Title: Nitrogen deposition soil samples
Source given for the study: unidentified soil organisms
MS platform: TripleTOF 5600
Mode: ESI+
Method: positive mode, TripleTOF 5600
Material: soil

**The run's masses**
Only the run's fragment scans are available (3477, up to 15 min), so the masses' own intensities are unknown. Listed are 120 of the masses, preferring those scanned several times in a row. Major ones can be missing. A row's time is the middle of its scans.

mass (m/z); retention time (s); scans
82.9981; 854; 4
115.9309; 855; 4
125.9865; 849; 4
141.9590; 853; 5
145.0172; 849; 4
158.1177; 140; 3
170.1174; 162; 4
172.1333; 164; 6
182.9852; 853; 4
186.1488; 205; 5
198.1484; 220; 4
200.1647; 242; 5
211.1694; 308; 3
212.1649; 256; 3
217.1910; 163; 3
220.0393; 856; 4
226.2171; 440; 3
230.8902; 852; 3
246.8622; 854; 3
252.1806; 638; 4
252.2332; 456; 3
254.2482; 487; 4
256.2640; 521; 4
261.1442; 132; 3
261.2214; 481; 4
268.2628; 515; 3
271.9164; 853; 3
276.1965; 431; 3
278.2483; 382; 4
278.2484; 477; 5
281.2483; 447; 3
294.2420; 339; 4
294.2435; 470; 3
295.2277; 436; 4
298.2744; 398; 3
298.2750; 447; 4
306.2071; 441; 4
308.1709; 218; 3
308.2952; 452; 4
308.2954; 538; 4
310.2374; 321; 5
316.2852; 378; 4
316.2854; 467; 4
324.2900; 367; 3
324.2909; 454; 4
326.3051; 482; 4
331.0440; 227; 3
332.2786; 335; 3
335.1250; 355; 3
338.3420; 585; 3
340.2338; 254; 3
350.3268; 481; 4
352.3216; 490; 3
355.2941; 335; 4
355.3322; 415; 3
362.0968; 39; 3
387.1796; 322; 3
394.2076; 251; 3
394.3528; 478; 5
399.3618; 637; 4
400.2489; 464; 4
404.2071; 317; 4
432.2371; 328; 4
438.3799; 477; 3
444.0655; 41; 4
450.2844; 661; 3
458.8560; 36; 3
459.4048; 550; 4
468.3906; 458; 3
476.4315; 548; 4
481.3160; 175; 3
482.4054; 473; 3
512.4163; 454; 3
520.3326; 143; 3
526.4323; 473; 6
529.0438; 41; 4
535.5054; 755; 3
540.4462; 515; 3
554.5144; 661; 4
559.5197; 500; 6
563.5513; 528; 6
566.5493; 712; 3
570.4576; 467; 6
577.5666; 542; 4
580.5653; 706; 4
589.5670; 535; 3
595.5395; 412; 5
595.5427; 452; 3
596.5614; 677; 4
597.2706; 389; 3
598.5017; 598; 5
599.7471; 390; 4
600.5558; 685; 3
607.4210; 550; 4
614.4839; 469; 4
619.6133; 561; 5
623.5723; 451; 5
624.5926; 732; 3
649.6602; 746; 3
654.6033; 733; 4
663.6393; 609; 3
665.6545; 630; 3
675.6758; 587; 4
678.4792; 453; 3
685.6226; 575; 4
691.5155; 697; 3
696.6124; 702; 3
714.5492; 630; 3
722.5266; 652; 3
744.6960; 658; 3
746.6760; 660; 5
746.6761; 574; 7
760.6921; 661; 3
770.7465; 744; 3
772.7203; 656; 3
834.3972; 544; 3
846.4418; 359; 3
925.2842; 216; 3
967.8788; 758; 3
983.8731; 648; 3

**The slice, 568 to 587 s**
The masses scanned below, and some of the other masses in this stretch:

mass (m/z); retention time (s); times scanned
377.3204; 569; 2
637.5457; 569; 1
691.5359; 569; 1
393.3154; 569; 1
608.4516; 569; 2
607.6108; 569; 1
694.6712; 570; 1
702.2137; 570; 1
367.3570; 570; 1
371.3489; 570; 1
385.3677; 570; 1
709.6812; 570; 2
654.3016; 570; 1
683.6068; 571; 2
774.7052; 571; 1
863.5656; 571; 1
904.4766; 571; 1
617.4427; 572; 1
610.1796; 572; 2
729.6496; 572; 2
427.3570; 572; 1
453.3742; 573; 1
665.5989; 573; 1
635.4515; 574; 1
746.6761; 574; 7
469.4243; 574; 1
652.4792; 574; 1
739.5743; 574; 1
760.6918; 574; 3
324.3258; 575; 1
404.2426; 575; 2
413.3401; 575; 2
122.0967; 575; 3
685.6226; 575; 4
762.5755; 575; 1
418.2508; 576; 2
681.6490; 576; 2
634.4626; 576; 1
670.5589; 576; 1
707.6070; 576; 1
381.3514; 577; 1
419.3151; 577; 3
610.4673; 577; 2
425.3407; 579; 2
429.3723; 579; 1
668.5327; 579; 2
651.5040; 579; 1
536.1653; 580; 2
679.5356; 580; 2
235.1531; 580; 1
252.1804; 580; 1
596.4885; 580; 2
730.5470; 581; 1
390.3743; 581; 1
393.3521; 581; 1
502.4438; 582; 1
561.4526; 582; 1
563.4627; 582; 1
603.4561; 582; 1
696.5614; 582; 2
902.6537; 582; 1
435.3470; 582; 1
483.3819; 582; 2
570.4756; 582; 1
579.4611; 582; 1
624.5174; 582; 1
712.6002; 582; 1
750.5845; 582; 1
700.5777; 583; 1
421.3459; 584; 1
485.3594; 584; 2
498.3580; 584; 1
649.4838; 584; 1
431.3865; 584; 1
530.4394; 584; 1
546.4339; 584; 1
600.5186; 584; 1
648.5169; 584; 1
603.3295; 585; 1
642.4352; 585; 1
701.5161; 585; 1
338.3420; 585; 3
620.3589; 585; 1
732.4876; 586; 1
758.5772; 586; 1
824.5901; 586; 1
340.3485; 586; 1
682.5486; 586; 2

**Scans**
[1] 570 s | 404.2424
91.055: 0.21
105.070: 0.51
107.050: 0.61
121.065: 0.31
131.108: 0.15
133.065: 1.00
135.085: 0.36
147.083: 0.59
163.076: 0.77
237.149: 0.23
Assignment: Composition C23H34NO5+; not identified further.
Fragment ions:
  237.149 = C14H21O3+
  163.076 = C10H11O2+
  133.065 = C9H9O+
  131.108 = C7H15O2+
  121.065 = C8H9O+
  107.050 = C7H7O+
  105.070 = C8H9+
  91.055 = C7H7+

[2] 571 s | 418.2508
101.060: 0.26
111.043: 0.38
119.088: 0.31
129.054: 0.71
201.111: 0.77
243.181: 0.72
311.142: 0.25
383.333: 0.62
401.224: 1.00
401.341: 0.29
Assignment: Precursor loses NH3 to 401.224. No confident formula. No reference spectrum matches.

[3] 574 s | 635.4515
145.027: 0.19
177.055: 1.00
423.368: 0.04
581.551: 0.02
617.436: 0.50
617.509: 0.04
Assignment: [M+H]+ of C37H62O8; a weak lead is COc1cc(C=CC(=O)OCCCCCCCCCCCCCCCCCCCCCCCC(=O)OCC(O)CO)ccc1O or something close to it. Class: Cinnamic acids and derivatives.
Structure candidates for C37H62O8 [M+H]+, most likely first:
  COc1cc(C=CC(=O)OCCCCCCCCCCCCCCCCCCCCCCCC(=O)OCC(O)CO)ccc1O 36%
  COc1cc(C=CC(=O)OCC(O)COC(=O)CCCCCCCCCCCCCCCCCCCCCCCO)ccc1O (in silico) 4%
  not listed 60%
Fragment ions:
  617.436 = C37H61O7+ (H2O lost)
  177.055 = C10H9O3+

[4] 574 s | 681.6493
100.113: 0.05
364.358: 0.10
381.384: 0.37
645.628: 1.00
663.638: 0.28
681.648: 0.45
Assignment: C42H85N2O4+; most likely C42H84N2O4 as [M+H]+. No structure assigned. Class: Fatty Acyls.
Fragment ions:
  681.648 = precursor
  663.638 = C42H83N2O3+ (H2O lost)
  645.628 = C42H81N2O2+ (2 H2O lost)
  381.384 = C24H49N2O+
  364.358 = C24H46NO+
  100.113 = C6H14N+

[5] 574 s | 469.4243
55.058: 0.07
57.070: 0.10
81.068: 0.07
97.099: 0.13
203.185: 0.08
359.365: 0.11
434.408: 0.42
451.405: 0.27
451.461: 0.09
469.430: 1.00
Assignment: Composition C29H57O4+; not identified further. This scan alone may not settle the call.

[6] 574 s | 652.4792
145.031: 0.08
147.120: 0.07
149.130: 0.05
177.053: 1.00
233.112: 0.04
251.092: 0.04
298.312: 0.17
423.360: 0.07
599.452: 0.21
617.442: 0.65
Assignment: Appears at about the same time as scan 3, and together they fit one molecule, C37H62O8, as [M+H]+ there and [M+NH4]+ here. [M+NH4]+ of C37H62O8; a weak lead is COc1cc(C=CC(=O)OCCCCCCCCCCCCCCCCCCCCCCCC(=O)OCC(O)CO)ccc1O or something close to it. Class: Cinnamic acids and derivatives.
Structure candidates for C37H62O8 [M+NH4]+, most likely first:
  COc1cc(C=CC(=O)OCCCCCCCCCCCCCCCCCCCCCCCC(=O)OCC(O)CO)ccc1O 23%
  COc1cc(C=CC(=O)OCC(O)COC(=O)CCCCCCCCCCCCCCCCCCCCCCCO)ccc1O (in silico) 7%
  not listed 70%
Fragment ions:
  617.442 = C37H61O7+ (H2O + NH3 lost)
  599.452 = C34H63O8+ (C3H3N lost)
  298.312 = C19H40NO+
  177.053 = C10H9O3+

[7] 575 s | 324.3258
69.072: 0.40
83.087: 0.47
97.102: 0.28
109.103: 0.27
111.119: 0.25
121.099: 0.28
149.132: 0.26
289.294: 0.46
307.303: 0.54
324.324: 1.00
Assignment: Tentatively the lipid FA 21:1 amide (C21H41NO, [M+H]+).
Fragment ions:
  324.324 = precursor
  307.303 = C21H39O+ (NH3 lost)
  149.132 = C11H17+
  109.103 = C8H13+
  97.102 = C7H13+
  83.087 = C6H11+

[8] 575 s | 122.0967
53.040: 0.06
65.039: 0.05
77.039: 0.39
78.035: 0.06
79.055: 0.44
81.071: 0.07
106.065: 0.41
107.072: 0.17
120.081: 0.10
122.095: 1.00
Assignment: C8H12N+; most likely C8H11N as [M+H]+. No structure assigned. Class: Pyridines and derivatives.
Structure candidates for C8H11N [M+H]+, most likely first:
  2,4,6-Trimethylpyridine, Cc1cc(C)nc(C)c1 15%
  2,3,6-trimethylpyridine, Cc1ccc(C)c(C)n1 6%
  2,3,5-Trimethylpyridine, Cc1cnc(C)c(C)c1 4%
  not listed 75%
Fragment ions:
  122.095 = precursor
  106.065 = C7H8N+ (CH4 lost)
  81.071 = C6H9+ (C2H3N lost)
  79.055 = C6H7+ (C2H5N lost)
  78.035 = C5H4N+ (C3H8 lost)
  77.039 = C6H5+ (C2H7N lost)
  65.039 = C5H5+ (C3H7N lost)
  53.040 = C4H5+ (C4H7N lost)

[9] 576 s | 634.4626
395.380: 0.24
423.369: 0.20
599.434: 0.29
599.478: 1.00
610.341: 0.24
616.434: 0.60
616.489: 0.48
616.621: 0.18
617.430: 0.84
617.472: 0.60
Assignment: Tentative composition C37H64NO7+. Another ion of the same compound would help confirm this.

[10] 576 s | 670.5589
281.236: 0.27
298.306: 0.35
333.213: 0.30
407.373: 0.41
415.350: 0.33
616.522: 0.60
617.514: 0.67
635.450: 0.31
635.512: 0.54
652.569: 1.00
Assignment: No confident formula. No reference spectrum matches.

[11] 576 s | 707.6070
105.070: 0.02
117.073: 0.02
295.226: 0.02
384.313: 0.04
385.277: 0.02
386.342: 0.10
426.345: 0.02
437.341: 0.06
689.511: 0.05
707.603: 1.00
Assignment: C44H80N2NaO3+; most likely C44H80N2O3 as [M+Na]+. No structure assigned. Class: Fatty Acyls. Another ion of the same compound would help confirm this.
Fragment ions:
  707.603 = precursor
  437.341 = C28H46NaO2+
  105.070 = C8H9+

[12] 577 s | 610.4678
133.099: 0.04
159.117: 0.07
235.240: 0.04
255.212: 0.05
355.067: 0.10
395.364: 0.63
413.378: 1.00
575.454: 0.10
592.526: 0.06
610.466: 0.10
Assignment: C35H64NO7+; most likely C35H60O7 as [M+NH4]+. No structure assigned. Class: Steroids and steroid derivatives.
Structure candidates for C35H60O7 [M+NH4]+, most likely first:
  CCC(CCC(C)C1CCC2C3C(O)C=C4CC(OC5OC(CO)C(O)C(O)C5O)CCC4(C)C3CCC12C)C(C)C 17%
  not listed 83%
Fragment ions:
  610.466 = precursor
  413.378 = C29H49O+
  255.212 = C19H27+
  235.240 = C17H31+
  159.117 = C12H15+

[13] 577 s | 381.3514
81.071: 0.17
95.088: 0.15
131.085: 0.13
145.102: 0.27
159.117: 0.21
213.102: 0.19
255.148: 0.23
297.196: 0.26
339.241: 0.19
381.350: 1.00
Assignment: Tentative composition C28H45+.
Fragment ions:
  381.350 = precursor
  159.117 = C12H15+
  145.102 = C11H13+
  131.085 = C10H11+
  81.071 = C6H9+

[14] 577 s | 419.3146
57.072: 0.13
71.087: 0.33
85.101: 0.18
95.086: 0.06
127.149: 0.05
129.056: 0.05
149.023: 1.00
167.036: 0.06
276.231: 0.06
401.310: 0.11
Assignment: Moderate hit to Bis(3,5,5-trimethylhexyl) phthalate, C(COC(=O)c1ccccc1C(=O)OCCC(C)CC(C)(C)C)C(C)CC(C)(C)C; C26H42O4 as [M+H]+. The formula is firmer than the structure.
Fragment ions:
  167.036 = C8H7O4+
  149.023 = C8H5O3+
  127.149 = C9H19+
  85.101 = C6H13+
  71.087 = C5H11+

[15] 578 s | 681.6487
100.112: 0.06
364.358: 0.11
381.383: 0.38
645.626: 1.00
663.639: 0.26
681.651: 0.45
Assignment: C42H85N2O4+; most likely C42H84N2O4 as [M+H]+. No structure assigned. Class: Fatty Acyls.
Fragment ions:
  681.651 = precursor
  663.639 = C42H83N2O3+ (H2O lost)
  645.626 = C42H81N2O2+ (2 H2O lost)
  381.383 = C24H49N2O+
  364.358 = C24H46NO+
  100.112 = C6H14N+

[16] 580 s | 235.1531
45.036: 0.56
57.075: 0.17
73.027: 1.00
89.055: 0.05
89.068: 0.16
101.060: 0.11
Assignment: C11H23O5+; most likely C11H22O5 as [M+H]+. No structure assigned. Class: Carboxylic acids and derivatives.
Structure candidates for C11H22O5 [M+H]+, most likely first:
  2-[2-(2-butoxyethoxy)ethoxy]ethyl formate, CCCCOCCOCCOCCOC=O 23%
  not listed 77%
Fragment ions:
  101.060 = C5H9O2+
  73.027 = C3H5O2+

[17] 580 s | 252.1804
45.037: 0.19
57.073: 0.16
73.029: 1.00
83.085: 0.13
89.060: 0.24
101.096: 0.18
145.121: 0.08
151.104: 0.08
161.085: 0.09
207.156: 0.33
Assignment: Comes out with scan 16, and the two masses fit one molecule, C11H22O5, as [M+H]+ there and [M+NH4]+ here. That would make the ion C11H26NO5+.
Fragment ions:
  145.121 = C8H17O2+
  101.096 = C6H13O+
  89.060 = C4H9O2+
  83.085 = C6H11+
  73.029 = C3H5O2+

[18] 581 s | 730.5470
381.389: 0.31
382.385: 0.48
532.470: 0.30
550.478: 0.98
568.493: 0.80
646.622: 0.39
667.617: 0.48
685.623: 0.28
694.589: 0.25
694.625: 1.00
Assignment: Tentative composition C40H76NO10+.

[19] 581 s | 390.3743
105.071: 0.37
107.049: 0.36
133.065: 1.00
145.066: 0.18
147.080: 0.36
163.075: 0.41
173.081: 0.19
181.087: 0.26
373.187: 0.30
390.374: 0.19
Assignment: Composition C26H48NO+; not identified further.
Fragment ions:
  390.374 = precursor
  147.080 = C10H11O+
  133.065 = C9H9O+
  107.049 = C7H7O+
  105.071 = C8H9+

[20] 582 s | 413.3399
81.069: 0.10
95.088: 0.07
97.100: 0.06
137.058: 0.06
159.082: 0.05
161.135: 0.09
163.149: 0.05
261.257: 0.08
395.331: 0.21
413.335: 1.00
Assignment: Precursor loses H2O to 395.331. By mass alone: 163.149 C12H19+, 97.100 C7H13+. No confident formula. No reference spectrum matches.

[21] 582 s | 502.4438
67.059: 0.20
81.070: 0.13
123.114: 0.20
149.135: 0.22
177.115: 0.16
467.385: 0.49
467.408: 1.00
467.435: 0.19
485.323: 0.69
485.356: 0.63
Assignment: Tentative composition C29H60NO5+. Much of the strong signal is not assigned to this ion.

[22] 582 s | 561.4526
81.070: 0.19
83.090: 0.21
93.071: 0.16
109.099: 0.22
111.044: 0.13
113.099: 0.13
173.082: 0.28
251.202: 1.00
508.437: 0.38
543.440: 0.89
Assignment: Precursor loses H2O to 543.440. By mass alone: 93.071 C7H9+. No confident formula. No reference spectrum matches.

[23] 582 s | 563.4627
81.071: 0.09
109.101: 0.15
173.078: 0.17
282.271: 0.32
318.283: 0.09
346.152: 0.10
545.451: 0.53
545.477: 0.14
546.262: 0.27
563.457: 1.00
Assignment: Precursor loses H2O to 545.451. By mass alone: 81.071 C6H9+. No confident formula. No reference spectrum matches.

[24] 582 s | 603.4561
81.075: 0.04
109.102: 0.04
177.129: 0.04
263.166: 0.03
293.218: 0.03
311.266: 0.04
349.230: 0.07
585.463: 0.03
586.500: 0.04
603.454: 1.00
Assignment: By mass alone: 109.102 C8H13+. No confident formula. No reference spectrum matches.

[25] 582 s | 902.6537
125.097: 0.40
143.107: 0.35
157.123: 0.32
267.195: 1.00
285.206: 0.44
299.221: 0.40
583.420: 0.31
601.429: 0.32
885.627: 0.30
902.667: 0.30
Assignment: Tentative composition C49H92NO13+.
Fragment ions:
  902.667 = precursor
  885.627 = C49H89O13+ (NH3 lost)
  601.429 = C33H61O9+
  583.420 = C33H59O8+
  299.221 = C17H31O4+
  285.206 = C16H29O4+
  267.195 = C16H27O3+
  157.123 = C9H17O2+
  143.107 = C8H15O2+
  125.097 = C8H13O+

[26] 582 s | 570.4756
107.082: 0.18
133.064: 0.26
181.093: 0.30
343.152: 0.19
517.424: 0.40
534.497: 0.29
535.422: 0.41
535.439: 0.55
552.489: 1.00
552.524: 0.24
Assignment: Precursor loses H2O + NH3 to 535.439, HCl to 534.497. No confident formula. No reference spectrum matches.

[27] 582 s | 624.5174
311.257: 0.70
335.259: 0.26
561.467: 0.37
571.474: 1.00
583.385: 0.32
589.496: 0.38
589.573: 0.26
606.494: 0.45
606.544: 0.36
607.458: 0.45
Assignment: Tentative composition C37H70NO6+.

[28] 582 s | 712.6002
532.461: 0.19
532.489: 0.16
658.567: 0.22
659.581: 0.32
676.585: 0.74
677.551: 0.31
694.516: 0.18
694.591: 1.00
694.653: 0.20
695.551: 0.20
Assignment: Precursor loses H2O to 694.591, 3 H2O to 658.567. No confident formula. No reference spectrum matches.

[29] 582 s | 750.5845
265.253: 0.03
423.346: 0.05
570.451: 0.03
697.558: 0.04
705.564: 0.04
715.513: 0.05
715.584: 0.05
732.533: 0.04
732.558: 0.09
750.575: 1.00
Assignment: Precursor loses CH3NO to 705.564. No confident formula. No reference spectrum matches.

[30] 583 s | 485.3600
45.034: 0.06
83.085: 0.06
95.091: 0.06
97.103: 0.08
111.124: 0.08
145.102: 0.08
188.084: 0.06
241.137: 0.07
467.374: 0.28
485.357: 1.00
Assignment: Composition C29H50NaO4+; not identified further. Another ion of the same compound would help confirm this.

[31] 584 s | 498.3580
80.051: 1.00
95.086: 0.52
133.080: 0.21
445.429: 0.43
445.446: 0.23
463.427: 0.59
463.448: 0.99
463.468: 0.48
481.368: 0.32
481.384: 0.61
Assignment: By mass alone: 95.086 C7H11+, 80.051 C5H6N+. No confident formula. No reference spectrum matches.

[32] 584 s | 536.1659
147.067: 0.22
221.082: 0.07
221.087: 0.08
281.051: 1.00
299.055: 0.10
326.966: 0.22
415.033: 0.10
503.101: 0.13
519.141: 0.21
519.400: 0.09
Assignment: Reads as siloxane background ion.

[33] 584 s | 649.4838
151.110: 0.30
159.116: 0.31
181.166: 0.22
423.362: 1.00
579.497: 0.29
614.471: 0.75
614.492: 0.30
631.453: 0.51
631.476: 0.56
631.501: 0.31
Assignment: Precursor loses H2O to 631.476. No confident formula. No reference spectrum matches.

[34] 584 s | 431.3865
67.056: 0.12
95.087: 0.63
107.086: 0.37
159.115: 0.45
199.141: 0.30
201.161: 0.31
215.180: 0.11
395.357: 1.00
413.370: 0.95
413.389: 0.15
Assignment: Tentative composition C29H51O2+. This scan alone may not settle the call.

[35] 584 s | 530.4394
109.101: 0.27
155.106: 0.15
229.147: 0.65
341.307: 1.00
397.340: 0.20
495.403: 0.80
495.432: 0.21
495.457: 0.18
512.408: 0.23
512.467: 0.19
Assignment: Composition C30H60NO6+; not identified further. Class: Glycerolipids.
Fragment ions:
  495.403 = C30H55O5+ (H2O + NH3 lost)
  341.307 = C21H41O3+
  155.106 = C9H15O2+
  109.101 = C8H13+

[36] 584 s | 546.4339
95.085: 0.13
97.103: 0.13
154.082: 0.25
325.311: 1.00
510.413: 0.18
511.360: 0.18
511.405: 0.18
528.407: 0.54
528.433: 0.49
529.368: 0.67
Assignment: Tentative composition C30H60NO7+. This scan alone may not settle the call.
Structure candidates for C30H59NO7 [M+H]+, most likely first:
  CC(O)C(O)C(O)C(O)C(=O)NCCCCCCCCCCCCCCCCCCCCCCCC(=O)O 10%
  not listed 90%
Fragment ions:
  511.405 = C30H55O6+ (H2O + NH3 lost)
  510.413 = C30H56NO5+ (2 H2O lost)
  325.311 = C21H41O2+
  95.085 = C7H11+

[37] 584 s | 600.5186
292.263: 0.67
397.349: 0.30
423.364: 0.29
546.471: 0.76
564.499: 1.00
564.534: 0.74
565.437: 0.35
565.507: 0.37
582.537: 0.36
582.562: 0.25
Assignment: Precursor loses 2 H2O to 564.499. No confident formula. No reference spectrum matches.

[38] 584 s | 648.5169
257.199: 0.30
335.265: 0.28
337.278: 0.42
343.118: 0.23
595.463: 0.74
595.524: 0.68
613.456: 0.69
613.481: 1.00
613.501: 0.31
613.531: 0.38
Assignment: Precursor loses H2O + NH3 to 613.481. No confident formula. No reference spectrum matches.

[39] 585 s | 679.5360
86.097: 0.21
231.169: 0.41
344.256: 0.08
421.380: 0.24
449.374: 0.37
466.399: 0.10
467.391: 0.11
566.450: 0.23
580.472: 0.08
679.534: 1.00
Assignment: C38H71N4O6+; most likely C38H70N4O6 as [M+H]+. No structure assigned.
Fragment ions:
  679.534 = precursor
  580.472 = C33H62N3O5+ (C5H9NO lost)
  566.450 = C32H60N3O5+
  466.399 = C27H52N3O3+
  231.169 = C11H23N2O3+
  86.097 = C5H12N+

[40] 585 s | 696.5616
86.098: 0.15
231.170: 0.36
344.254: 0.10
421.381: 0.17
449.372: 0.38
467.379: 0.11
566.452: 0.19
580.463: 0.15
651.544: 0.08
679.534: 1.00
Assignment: Appears at about the same time as scan 39, and the two masses fit one molecule, C38H70N4O6, as [M+H]+ there and [M+NH4]+ here. So this ion is probably C38H74N5O6+.
Fragment ions:
  679.534 = C38H71N4O6+ (NH3 lost)
  651.544 = C37H71N4O5+ (CH3NO lost)
  467.379 = C22H51N4O6+
  421.381 = C26H49N2O2+
  344.254 = C17H34N3O4+
  231.170 = C11H23N2O3+
  86.098 = C5H12N+

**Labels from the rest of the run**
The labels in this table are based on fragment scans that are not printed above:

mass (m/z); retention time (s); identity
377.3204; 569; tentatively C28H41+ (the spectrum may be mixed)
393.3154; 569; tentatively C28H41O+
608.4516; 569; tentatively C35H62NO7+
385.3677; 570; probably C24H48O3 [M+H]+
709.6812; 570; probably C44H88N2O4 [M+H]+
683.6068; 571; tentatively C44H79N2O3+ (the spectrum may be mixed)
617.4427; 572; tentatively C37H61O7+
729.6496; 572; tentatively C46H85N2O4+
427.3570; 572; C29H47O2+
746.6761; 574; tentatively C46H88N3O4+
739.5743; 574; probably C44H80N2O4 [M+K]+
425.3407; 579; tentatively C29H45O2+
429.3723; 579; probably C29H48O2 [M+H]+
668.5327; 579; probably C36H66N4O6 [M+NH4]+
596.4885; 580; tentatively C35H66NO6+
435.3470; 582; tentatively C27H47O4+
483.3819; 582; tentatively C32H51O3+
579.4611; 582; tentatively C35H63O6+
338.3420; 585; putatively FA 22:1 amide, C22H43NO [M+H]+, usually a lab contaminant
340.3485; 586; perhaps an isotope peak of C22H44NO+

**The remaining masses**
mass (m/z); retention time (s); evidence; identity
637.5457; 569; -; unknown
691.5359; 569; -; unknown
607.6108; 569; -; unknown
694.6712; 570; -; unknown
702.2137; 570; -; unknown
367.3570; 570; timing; probably [M+H-H2O]+ of the molecule that gives 385.3677 (C24H48O3)
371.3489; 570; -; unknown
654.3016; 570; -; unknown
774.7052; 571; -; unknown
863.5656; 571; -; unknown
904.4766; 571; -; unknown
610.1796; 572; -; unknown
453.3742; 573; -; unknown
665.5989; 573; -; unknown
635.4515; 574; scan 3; tentatively COc1cc(C=CC(=O)OCCCCCCCCCCCCCCCCCCCCCCCC(=O)OCC(O)CO)ccc1O or an isomer, C37H62O8 [M+H]+
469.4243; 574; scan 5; probably C29H57O4+
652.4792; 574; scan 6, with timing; probably [M+NH4]+ of the molecule that gives 635.4515 (C37H62O8)
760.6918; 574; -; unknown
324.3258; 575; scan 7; tentatively FA 21:1 amide, C21H41NO [M+H]+, usually a lab contaminant
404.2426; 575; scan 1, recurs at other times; C23H34NO5+ (perhaps background, or a peak's tail)
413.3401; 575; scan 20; unknown
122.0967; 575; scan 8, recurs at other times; probably C8H11N [M+H]+ (perhaps background, or a peak's tail)
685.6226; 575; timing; probably [M+H]+ of the molecule that gives 707.6070 (C44H80N2O3)
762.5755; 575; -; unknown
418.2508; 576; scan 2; unknown
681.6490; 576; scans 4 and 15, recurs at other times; probably C42H84N2O4 [M+H]+ (perhaps background, or a peak's tail)
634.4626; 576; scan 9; tentatively C37H64NO7+
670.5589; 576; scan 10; unknown
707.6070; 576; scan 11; probably C44H80N2O3 [M+Na]+
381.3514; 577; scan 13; tentatively C28H45+
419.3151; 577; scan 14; tentatively Bis(3,5,5-trimethylhexyl) phthalate or an isomer, C26H42O4 [M+H]+, usually a lab contaminant
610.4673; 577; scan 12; probably C35H60O7 [M+NH4]+
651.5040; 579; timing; probably [M+H]+ of the molecule that gives 668.5327 (C36H66N4O6)
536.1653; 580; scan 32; probably a siloxane background ion
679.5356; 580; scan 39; probably C38H70N4O6 [M+H]+
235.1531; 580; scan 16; probably C11H22O5 [M+H]+
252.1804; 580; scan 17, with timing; probably [M+NH4]+ of the molecule that gives 235.1531 (C11H22O5)
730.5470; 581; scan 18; tentatively C40H76NO10+
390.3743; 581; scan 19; C26H48NO+
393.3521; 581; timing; probably [M+H-2H2O]+ of the molecule that gives 429.3723 (C29H48O2)
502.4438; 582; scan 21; tentatively C29H60NO5+ (the spectrum may be mixed)
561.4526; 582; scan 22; unknown
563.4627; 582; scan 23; unknown
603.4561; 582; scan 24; unknown
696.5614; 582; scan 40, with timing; probably [M+NH4]+ of the molecule that gives 679.5356 (C38H70N4O6)
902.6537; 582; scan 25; tentatively C49H92NO13+
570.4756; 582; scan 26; unknown
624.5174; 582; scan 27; tentatively C37H70NO6+
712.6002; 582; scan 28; unknown
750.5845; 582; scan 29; unknown
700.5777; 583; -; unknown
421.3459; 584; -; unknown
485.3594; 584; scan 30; probably C29H50NaO4+
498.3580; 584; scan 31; unknown
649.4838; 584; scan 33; unknown
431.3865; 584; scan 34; tentatively C29H51O2+
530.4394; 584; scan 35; C30H60NO6+
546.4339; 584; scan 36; tentatively C30H60NO7+
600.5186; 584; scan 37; unknown
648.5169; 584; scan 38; unknown
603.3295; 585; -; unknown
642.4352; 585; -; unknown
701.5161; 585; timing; probably [M+Na]+ of the molecule that gives 679.5356 (C38H70N4O6)
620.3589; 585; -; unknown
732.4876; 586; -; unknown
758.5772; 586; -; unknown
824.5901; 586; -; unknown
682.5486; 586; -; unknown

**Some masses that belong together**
- At 570 s, 2 masses probably come from one molecule, C24H48O3: 385.3677 [M+H]+ and 367.3570 [M+H-H2O]+.
- At 574 s, 2 masses probably come from one molecule, tentatively COc1cc(C=CC(=O)OCCCCCCCCCCCCCCCCCCCCCCCC(=O)OCC(O)CO)ccc1O or an isomer (C37H62O8): 635.4515 [M+H]+ and 652.4792 [M+NH4]+.
- At 576 s, 2 masses probably come from one molecule, C44H80N2O3: 707.6070 [M+Na]+ and 685.6226 [M+H]+.
- At 579 s, 2 masses probably come from one molecule, C29H48O2: 429.3723 [M+H]+ and 393.3521 [M+H-2H2O]+.
- At 579 s, 2 masses probably come from one molecule, C36H66N4O6: 668.5327 [M+NH4]+ and 651.5040 [M+H]+.
- At 580 s, 3 masses probably come from one molecule, C38H70N4O6: 679.5356 [M+H]+, 701.5161 [M+Na]+ and 696.5614 [M+NH4]+.
- At 580 s, 2 masses probably come from one molecule, C11H22O5: 235.1531 [M+H]+ and 252.1804 [M+NH4]+.